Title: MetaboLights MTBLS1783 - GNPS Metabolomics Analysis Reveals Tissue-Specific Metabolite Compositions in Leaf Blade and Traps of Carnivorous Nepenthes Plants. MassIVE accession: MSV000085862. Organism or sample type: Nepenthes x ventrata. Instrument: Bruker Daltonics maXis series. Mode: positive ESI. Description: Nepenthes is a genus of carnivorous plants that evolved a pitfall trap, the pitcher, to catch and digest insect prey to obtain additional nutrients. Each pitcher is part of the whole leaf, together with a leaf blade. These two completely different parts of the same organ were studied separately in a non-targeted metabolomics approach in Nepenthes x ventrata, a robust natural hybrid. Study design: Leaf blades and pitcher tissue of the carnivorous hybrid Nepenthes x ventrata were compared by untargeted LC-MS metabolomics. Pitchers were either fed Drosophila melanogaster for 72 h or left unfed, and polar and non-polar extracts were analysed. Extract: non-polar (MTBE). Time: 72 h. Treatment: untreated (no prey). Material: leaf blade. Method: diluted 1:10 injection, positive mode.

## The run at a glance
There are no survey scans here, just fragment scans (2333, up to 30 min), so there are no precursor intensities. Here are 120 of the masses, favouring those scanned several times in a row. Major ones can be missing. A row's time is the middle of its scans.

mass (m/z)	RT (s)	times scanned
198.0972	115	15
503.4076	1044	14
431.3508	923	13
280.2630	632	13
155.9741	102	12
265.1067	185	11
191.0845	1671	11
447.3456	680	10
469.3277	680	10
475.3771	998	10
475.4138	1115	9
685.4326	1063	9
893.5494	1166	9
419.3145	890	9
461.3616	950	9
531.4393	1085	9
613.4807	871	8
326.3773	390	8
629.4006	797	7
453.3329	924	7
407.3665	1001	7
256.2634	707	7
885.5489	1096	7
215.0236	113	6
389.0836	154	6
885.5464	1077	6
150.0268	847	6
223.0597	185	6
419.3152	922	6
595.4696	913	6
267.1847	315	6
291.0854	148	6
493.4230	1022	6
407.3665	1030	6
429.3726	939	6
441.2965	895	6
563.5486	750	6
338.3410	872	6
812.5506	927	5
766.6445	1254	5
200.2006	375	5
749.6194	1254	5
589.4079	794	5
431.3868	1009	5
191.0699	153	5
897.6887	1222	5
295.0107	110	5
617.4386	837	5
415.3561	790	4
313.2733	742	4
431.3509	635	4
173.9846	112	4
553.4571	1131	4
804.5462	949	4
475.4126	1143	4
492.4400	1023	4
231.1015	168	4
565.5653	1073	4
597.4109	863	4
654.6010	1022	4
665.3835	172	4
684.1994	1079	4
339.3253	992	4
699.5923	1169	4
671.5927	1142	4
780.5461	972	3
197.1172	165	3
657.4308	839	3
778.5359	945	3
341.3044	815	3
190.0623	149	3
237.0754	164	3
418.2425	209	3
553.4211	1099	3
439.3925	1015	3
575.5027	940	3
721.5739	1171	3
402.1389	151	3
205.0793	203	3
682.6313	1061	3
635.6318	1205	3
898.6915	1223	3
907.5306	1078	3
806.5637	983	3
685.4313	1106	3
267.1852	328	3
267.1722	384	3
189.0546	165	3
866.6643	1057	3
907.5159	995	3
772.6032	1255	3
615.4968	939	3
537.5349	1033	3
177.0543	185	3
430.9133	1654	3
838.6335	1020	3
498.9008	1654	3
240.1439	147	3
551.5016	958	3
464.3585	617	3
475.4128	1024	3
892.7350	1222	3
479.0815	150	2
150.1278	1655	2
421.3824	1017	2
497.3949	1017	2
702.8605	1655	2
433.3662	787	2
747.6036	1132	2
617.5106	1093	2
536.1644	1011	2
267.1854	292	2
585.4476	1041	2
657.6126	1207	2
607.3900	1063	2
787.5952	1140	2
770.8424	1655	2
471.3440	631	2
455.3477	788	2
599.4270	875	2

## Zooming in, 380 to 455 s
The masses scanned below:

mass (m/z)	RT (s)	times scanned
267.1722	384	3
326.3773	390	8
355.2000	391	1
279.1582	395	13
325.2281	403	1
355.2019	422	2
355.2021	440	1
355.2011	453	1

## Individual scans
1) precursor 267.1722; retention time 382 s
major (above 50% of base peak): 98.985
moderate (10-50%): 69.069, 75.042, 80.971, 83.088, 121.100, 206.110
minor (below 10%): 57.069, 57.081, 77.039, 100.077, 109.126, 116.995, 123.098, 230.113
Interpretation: Likely formula C12H27O4P ([M+H]+, ion C12H28O4P+).
Fragment ions: 57.069: C4H9+; 69.069: C5H9+; 77.039: C6H5+; 98.985: H4O4P+
Structure candidates for C12H27O4P [M+H]+, most likely first: Tributyl phosphate, CCCCOP(=O)(OCCCC)OCCCC (0.13); Triisobutyl phosphate, CC(C)COP(=O)(OCC(C)C)OCC(C)C (0.05); other (0.82)

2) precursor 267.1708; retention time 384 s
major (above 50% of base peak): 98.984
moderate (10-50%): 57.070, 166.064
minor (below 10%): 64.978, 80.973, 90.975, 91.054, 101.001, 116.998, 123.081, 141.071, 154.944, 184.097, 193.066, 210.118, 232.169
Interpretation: Likely formula C12H27O4P ([M+H]+, ion C12H28O4P+). Class: Organic phosphoric acids and derivatives.
Fragment ions: 57.070: C4H9+; 80.973: H2O3P+; 91.054: C7H7+; 98.984: H4O4P+; 123.081: C8H11O+
Structure candidates for C12H27O4P [M+H]+, most likely first: Tributyl phosphate, CCCCOP(=O)(OCCCC)OCCCC (0.24); Triisobutyl phosphate, CC(C)COP(=O)(OCC(C)C)OCC(C)C (0.06); other (0.70)

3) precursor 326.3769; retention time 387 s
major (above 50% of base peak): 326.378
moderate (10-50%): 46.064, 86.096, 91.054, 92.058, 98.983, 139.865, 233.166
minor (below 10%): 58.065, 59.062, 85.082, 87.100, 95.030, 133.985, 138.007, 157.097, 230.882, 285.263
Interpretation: Ion formula probably C22H48N+.

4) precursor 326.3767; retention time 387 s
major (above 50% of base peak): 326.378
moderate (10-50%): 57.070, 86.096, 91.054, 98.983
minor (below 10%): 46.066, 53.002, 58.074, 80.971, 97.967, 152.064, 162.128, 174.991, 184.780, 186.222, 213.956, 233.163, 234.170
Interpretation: Ion formula probably C22H48N+.

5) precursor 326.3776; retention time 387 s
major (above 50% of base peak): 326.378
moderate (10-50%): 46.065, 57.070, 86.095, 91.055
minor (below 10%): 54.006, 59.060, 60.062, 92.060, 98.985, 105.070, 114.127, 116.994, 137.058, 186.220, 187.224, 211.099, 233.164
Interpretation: Ion formula probably C22H48N+.

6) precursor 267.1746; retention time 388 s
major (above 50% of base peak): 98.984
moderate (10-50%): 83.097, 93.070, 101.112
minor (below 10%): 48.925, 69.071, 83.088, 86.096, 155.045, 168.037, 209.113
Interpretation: By mass alone: 93.070 C7H9+, 86.096 C5H12N+.

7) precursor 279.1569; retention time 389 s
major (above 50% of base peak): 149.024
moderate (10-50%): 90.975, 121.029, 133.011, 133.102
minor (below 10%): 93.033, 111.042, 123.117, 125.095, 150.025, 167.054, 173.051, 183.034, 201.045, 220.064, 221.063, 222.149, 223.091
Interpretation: Likely formula C16H22O4 ([M+H]+, ion C16H23O4+). Class: Benzene and substituted derivatives.
Fragment ions: 93.033: C6H5O+; 121.029: C7H5O2+; 123.117: C9H15+; 125.095: C8H13O+; 133.102: C10H13+; 149.024: C8H5O3+

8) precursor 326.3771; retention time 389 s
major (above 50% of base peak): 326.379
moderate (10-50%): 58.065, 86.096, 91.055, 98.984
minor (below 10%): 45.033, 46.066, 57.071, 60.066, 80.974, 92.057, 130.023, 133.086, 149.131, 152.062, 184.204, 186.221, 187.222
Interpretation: The ion is C22H48N+.

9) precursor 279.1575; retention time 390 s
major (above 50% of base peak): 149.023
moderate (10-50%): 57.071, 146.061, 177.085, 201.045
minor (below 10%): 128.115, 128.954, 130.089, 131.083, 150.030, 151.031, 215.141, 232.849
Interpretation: [M+H]+ of C16H22O4; a weak lead is Dibutyl phthalate, CCCCOC(=O)c1ccccc1C(=O)OCCCC or something close to it. Class: Benzene and substituted derivatives. A better scan would help confirm this.
Fragment ions: 57.071: C4H9+; 149.023: C8H5O3+

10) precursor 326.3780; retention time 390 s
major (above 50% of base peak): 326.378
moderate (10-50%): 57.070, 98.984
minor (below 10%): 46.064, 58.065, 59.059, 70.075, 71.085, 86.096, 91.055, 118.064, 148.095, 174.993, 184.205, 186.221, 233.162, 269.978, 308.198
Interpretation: Ion formula probably C22H48N+.

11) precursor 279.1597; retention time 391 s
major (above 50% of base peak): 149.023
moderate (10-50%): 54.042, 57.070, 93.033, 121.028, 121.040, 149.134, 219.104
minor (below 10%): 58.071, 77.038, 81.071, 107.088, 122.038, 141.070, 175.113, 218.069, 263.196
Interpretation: Likely formula C16H22O4 ([M+H]+, ion C16H23O4+). Class: Benzene and substituted derivatives.
Fragment ions: 57.070: C4H9+; 77.038: C6H5+; 81.071: C6H9+; 93.033: C6H5O+; 121.028: C7H5O2+; 141.070: C11H9+; 149.023: C8H5O3+; 175.113: C12H15O+
Structure candidates for C16H22O4 [M+H]+, most likely first: Diisobutyl phthalate, CC(C)COC(=O)c1ccccc1C(=O)OCC(C)C (0.13); Dibutyl phthalate, CCCCOC(=O)c1ccccc1C(=O)OCCCC (0.06); Octyl hydrogen phthalate, CCCCCCCCOC(=O)c1ccccc1C(=O)O (0.05); Butyl isobutyl phthalate, CCCCOC(=O)c1ccccc1C(=O)OCC(C)C (0.04); other (0.72)

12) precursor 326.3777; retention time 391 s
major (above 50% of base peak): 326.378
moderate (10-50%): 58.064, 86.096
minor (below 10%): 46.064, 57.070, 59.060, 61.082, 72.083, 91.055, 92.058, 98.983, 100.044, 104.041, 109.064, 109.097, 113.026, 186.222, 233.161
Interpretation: Ion formula probably C22H48N+.

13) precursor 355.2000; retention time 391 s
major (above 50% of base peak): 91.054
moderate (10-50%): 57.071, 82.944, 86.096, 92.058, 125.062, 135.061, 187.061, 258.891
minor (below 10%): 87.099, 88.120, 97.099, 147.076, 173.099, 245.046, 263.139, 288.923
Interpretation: Ion formula probably C21H27N2O3+.
Fragment ions: 57.071: C4H9+; 86.096: C5H12N+; 91.054: C7H7+; 147.076: C5H11N2O3+; 263.139: C14H19N2O3+ loss of C7H8

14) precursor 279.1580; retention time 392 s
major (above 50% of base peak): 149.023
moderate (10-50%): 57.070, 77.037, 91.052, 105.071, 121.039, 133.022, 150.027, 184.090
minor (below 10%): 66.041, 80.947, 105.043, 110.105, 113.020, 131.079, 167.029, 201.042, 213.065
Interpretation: Likely formula C16H22O4 ([M+H]+, ion C16H23O4+). Class: Benzene and substituted derivatives.
Fragment ions: 57.070: C4H9+; 77.037: C6H5+; 149.023: C8H5O3+
Structure candidates for C16H22O4 [M+H]+, most likely first: Diisobutyl phthalate, CC(C)COC(=O)c1ccccc1C(=O)OCC(C)C (0.12); Octyl hydrogen phthalate, CCCCCCCCOC(=O)c1ccccc1C(=O)O (0.03); O=C1CCC2(CC1)OOC1(O2)C2CC3CC(C2)CC1C3 (0.03); other (0.82)

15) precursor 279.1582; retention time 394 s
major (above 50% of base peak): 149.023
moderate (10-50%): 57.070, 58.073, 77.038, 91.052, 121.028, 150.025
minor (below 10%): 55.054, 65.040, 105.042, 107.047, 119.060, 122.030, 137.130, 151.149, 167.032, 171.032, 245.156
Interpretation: Likely formula C16H22O4 ([M+H]+, ion C16H23O4+). Class: Benzene and substituted derivatives.
Fragment ions: 55.054: C4H7+; 57.070: C4H9+; 65.040: C5H5+; 77.038: C6H5+; 121.028: C7H5O2+; 149.023: C8H5O3+; 151.149: C11H19+
Structure candidates for C16H22O4 [M+H]+, most likely first: Dibutyl phthalate, CCCCOC(=O)c1ccccc1C(=O)OCCCC (0.19); Diisobutyl phthalate, CC(C)COC(=O)c1ccccc1C(=O)OCC(C)C (0.11); O=C1CCC2(CC1)OOC1(O2)C2CC3CC(C2)CC1C3 (0.04); other (0.66)

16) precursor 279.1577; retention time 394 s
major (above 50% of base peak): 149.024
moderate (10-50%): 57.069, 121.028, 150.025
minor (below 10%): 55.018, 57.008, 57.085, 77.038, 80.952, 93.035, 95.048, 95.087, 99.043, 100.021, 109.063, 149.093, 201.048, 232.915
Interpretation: Likely formula C16H22O4 ([M+H]+, ion C16H23O4+). Class: Benzene and substituted derivatives.
Fragment ions: 55.018: C3H3O+; 57.069: C4H9+; 77.038: C6H5+; 93.035: C6H5O+; 99.043: C5H7O2+; 121.028: C7H5O2+; 149.024: C8H5O3+
Structure candidates for C16H22O4 [M+H]+, most likely first: O=C1CCC2(CC1)OOC1(O2)C2CC3CC(C2)CC1C3 (0.16); Dibutyl phthalate, CCCCOC(=O)c1ccccc1C(=O)OCCCC (0.15); Diisobutyl phthalate, CC(C)COC(=O)c1ccccc1C(=O)OCC(C)C (0.11); Butyl isobutyl phthalate, CCCCOC(=O)c1ccccc1C(=O)OCC(C)C (0.04); other (0.54)

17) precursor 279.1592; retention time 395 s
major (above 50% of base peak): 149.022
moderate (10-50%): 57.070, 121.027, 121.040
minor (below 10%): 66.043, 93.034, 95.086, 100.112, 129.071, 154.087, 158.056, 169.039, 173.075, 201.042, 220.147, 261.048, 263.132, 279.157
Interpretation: Likely formula C16H22O4 ([M+H]+, ion C16H23O4+). Class: Benzene and substituted derivatives.
Fragment ions: 57.070: C4H9+; 93.034: C6H5O+; 95.086: C7H11+; 121.027: C7H5O2+; 129.071: C10H9+; 149.022: C8H5O3+; 279.157: C16H23O4+ precursor
Structure candidates for C16H22O4 [M+H]+, most likely first: Dibutyl phthalate, CCCCOC(=O)c1ccccc1C(=O)OCCCC (0.29); Diisobutyl phthalate, CC(C)COC(=O)c1ccccc1C(=O)OCC(C)C (0.09); Octyl hydrogen phthalate, CCCCCCCCOC(=O)c1ccccc1C(=O)O (0.05); other (0.57)

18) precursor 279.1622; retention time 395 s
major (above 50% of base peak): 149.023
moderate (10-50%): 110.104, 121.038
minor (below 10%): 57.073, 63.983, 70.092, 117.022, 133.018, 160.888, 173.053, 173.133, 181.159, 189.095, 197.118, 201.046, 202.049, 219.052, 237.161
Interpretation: By mass alone: 173.133 C13H17+. Tentative formulas, best first: C13H27O4S+, score 0.12.

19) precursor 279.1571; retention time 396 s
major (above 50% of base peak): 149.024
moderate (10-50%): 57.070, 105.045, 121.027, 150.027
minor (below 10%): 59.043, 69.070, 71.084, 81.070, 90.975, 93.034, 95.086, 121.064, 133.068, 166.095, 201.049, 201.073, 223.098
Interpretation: [M+H]+ of C16H22O4. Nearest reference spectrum Dibutyl phthalate, C(CC)COC(=O)c1ccccc1C(=O)OCCCC; the fit is partial, so an isomer is as likely. Ambiguous: Diisobutyl phthalate (CC(C)COC(=O)c1ccccc1C(=O)OCC(C)C) fits too. Belongs to Benzenoids > Benzene and substituted derivatives.
Fragment ions: 57.070: C4H9+; 69.070: C5H9+; 81.070: C6H9+; 95.086: C7H11+; 121.027: C7H5O2+; 149.024: C8H5O3+

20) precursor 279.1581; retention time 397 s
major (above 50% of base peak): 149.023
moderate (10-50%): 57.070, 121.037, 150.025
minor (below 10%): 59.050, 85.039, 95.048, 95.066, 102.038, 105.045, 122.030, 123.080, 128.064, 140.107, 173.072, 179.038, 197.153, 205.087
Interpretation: Likely formula C16H22O4 ([M+H]+, ion C16H23O4+). Class: Benzene and substituted derivatives.
Fragment ions: 57.070: C4H9+; 95.048: C6H7O+; 123.080: C8H11O+; 149.023: C8H5O3+; 197.153: C12H21O2+ loss of C4H2O2
Structure candidates for C16H22O4 [M+H]+, most likely first: Dibutyl phthalate, CCCCOC(=O)c1ccccc1C(=O)OCCCC (0.39); Diisobutyl phthalate, CC(C)COC(=O)c1ccccc1C(=O)OCC(C)C (0.11); Butyl isobutyl phthalate, CCCCOC(=O)c1ccccc1C(=O)OCC(C)C (0.08); other (0.42)

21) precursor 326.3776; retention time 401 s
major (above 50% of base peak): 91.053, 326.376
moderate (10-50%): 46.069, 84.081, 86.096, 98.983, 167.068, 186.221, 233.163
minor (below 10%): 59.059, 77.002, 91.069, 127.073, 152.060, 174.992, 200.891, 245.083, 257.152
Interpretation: The ion is C22H48N+.

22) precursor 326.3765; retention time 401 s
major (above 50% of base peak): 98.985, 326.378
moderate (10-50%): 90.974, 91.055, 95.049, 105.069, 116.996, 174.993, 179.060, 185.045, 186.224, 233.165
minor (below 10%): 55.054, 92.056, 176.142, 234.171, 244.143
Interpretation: The ion is C22H48N+. A better scan would help confirm this. Much of the strong signal is not assigned to this ion.

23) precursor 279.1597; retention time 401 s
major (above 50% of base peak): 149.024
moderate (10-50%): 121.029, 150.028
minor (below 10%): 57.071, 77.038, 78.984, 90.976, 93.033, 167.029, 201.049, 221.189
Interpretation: Likely formula C16H22O4 ([M+H]+, ion C16H23O4+). Class: Benzene and substituted derivatives.
Fragment ions: 57.071: C4H9+; 121.029: C7H5O2+; 149.024: C8H5O3+
Structure candidates for C16H22O4 [M+H]+, most likely first: Diisobutyl phthalate, CC(C)COC(=O)c1ccccc1C(=O)OCC(C)C (0.19); Dibutyl phthalate, CCCCOC(=O)c1ccccc1C(=O)OCCCC (0.08); Octyl hydrogen phthalate, CCCCCCCCOC(=O)c1ccccc1C(=O)O (0.07); other (0.66)

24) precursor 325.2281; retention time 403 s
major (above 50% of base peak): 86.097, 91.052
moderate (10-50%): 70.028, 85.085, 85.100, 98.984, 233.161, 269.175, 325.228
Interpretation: By mass alone: 86.097 C5H12N+, 70.028 C3H4NO+.

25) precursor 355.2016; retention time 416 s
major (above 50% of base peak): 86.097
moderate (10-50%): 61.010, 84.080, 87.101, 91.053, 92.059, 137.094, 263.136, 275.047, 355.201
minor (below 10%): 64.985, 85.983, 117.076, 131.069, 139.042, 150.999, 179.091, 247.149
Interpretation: Ion formula probably C21H27N2O3+. A better scan would help confirm this.
Fragment ions: 84.080: C5H10N+; 86.097: C5H12N+; 131.069: C6H11O3+; 247.149: C19H19+; 355.201: C21H27N2O3+ precursor

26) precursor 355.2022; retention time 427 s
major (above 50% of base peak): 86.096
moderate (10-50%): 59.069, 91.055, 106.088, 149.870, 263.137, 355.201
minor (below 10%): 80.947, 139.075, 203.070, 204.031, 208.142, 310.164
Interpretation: Ion formula probably C21H27N2O3+. A better scan would help confirm this.
Fragment ions: 86.096: C5H12N+; 139.075: C8H11O2+; 203.070: C12H11O3+; 263.137: C14H19N2O3+ loss of C7H8; 355.201: C21H27N2O3+ precursor

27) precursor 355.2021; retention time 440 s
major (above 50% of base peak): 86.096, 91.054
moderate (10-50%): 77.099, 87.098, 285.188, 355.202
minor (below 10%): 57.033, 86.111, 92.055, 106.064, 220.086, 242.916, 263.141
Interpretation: Ion formula probably C21H27N2O3+. A better scan would help confirm this.
Fragment ions: 57.033: C3H5O+; 86.096: C5H12N+; 91.054: C7H7+; 263.141: C19H19O+ loss of C2H8N2O2; 355.202: C21H27N2O3+ precursor

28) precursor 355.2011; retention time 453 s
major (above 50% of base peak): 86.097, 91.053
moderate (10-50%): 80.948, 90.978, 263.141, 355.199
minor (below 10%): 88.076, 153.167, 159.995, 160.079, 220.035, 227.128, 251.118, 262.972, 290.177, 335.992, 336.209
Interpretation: Ion formula probably C21H27N2O3+. A better scan would help confirm this.
Fragment ions: 86.097: C5H12N+; 88.076: C4H10NO+; 91.053: C7H7+; 251.118: C16H15N2O+; 263.141: C19H19O+ loss of C2H8N2O2; 355.199: C21H27N2O3+ precursor

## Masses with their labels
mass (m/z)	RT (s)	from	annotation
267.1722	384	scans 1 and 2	probably C12H27O4P [M+H]+
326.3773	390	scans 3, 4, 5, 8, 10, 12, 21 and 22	tentatively C22H48N+
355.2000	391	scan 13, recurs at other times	tentatively C21H27N2O3+ (perhaps background, or a peak's tail)
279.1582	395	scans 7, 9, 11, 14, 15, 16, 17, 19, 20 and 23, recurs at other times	tentatively Dibutyl phthalate or an isomer, C16H22O4 [M+H]+, usually a lab contaminant (perhaps background, or a peak's tail)
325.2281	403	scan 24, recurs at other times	no label (perhaps background, or a peak's tail)
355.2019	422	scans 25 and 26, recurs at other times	tentatively C21H27N2O3+ (perhaps background, or a peak's tail)
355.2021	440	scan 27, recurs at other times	tentatively C21H27N2O3+ (perhaps background, or a peak's tail)
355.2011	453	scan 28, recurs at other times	tentatively C21H27N2O3+ (perhaps background, or a peak's tail)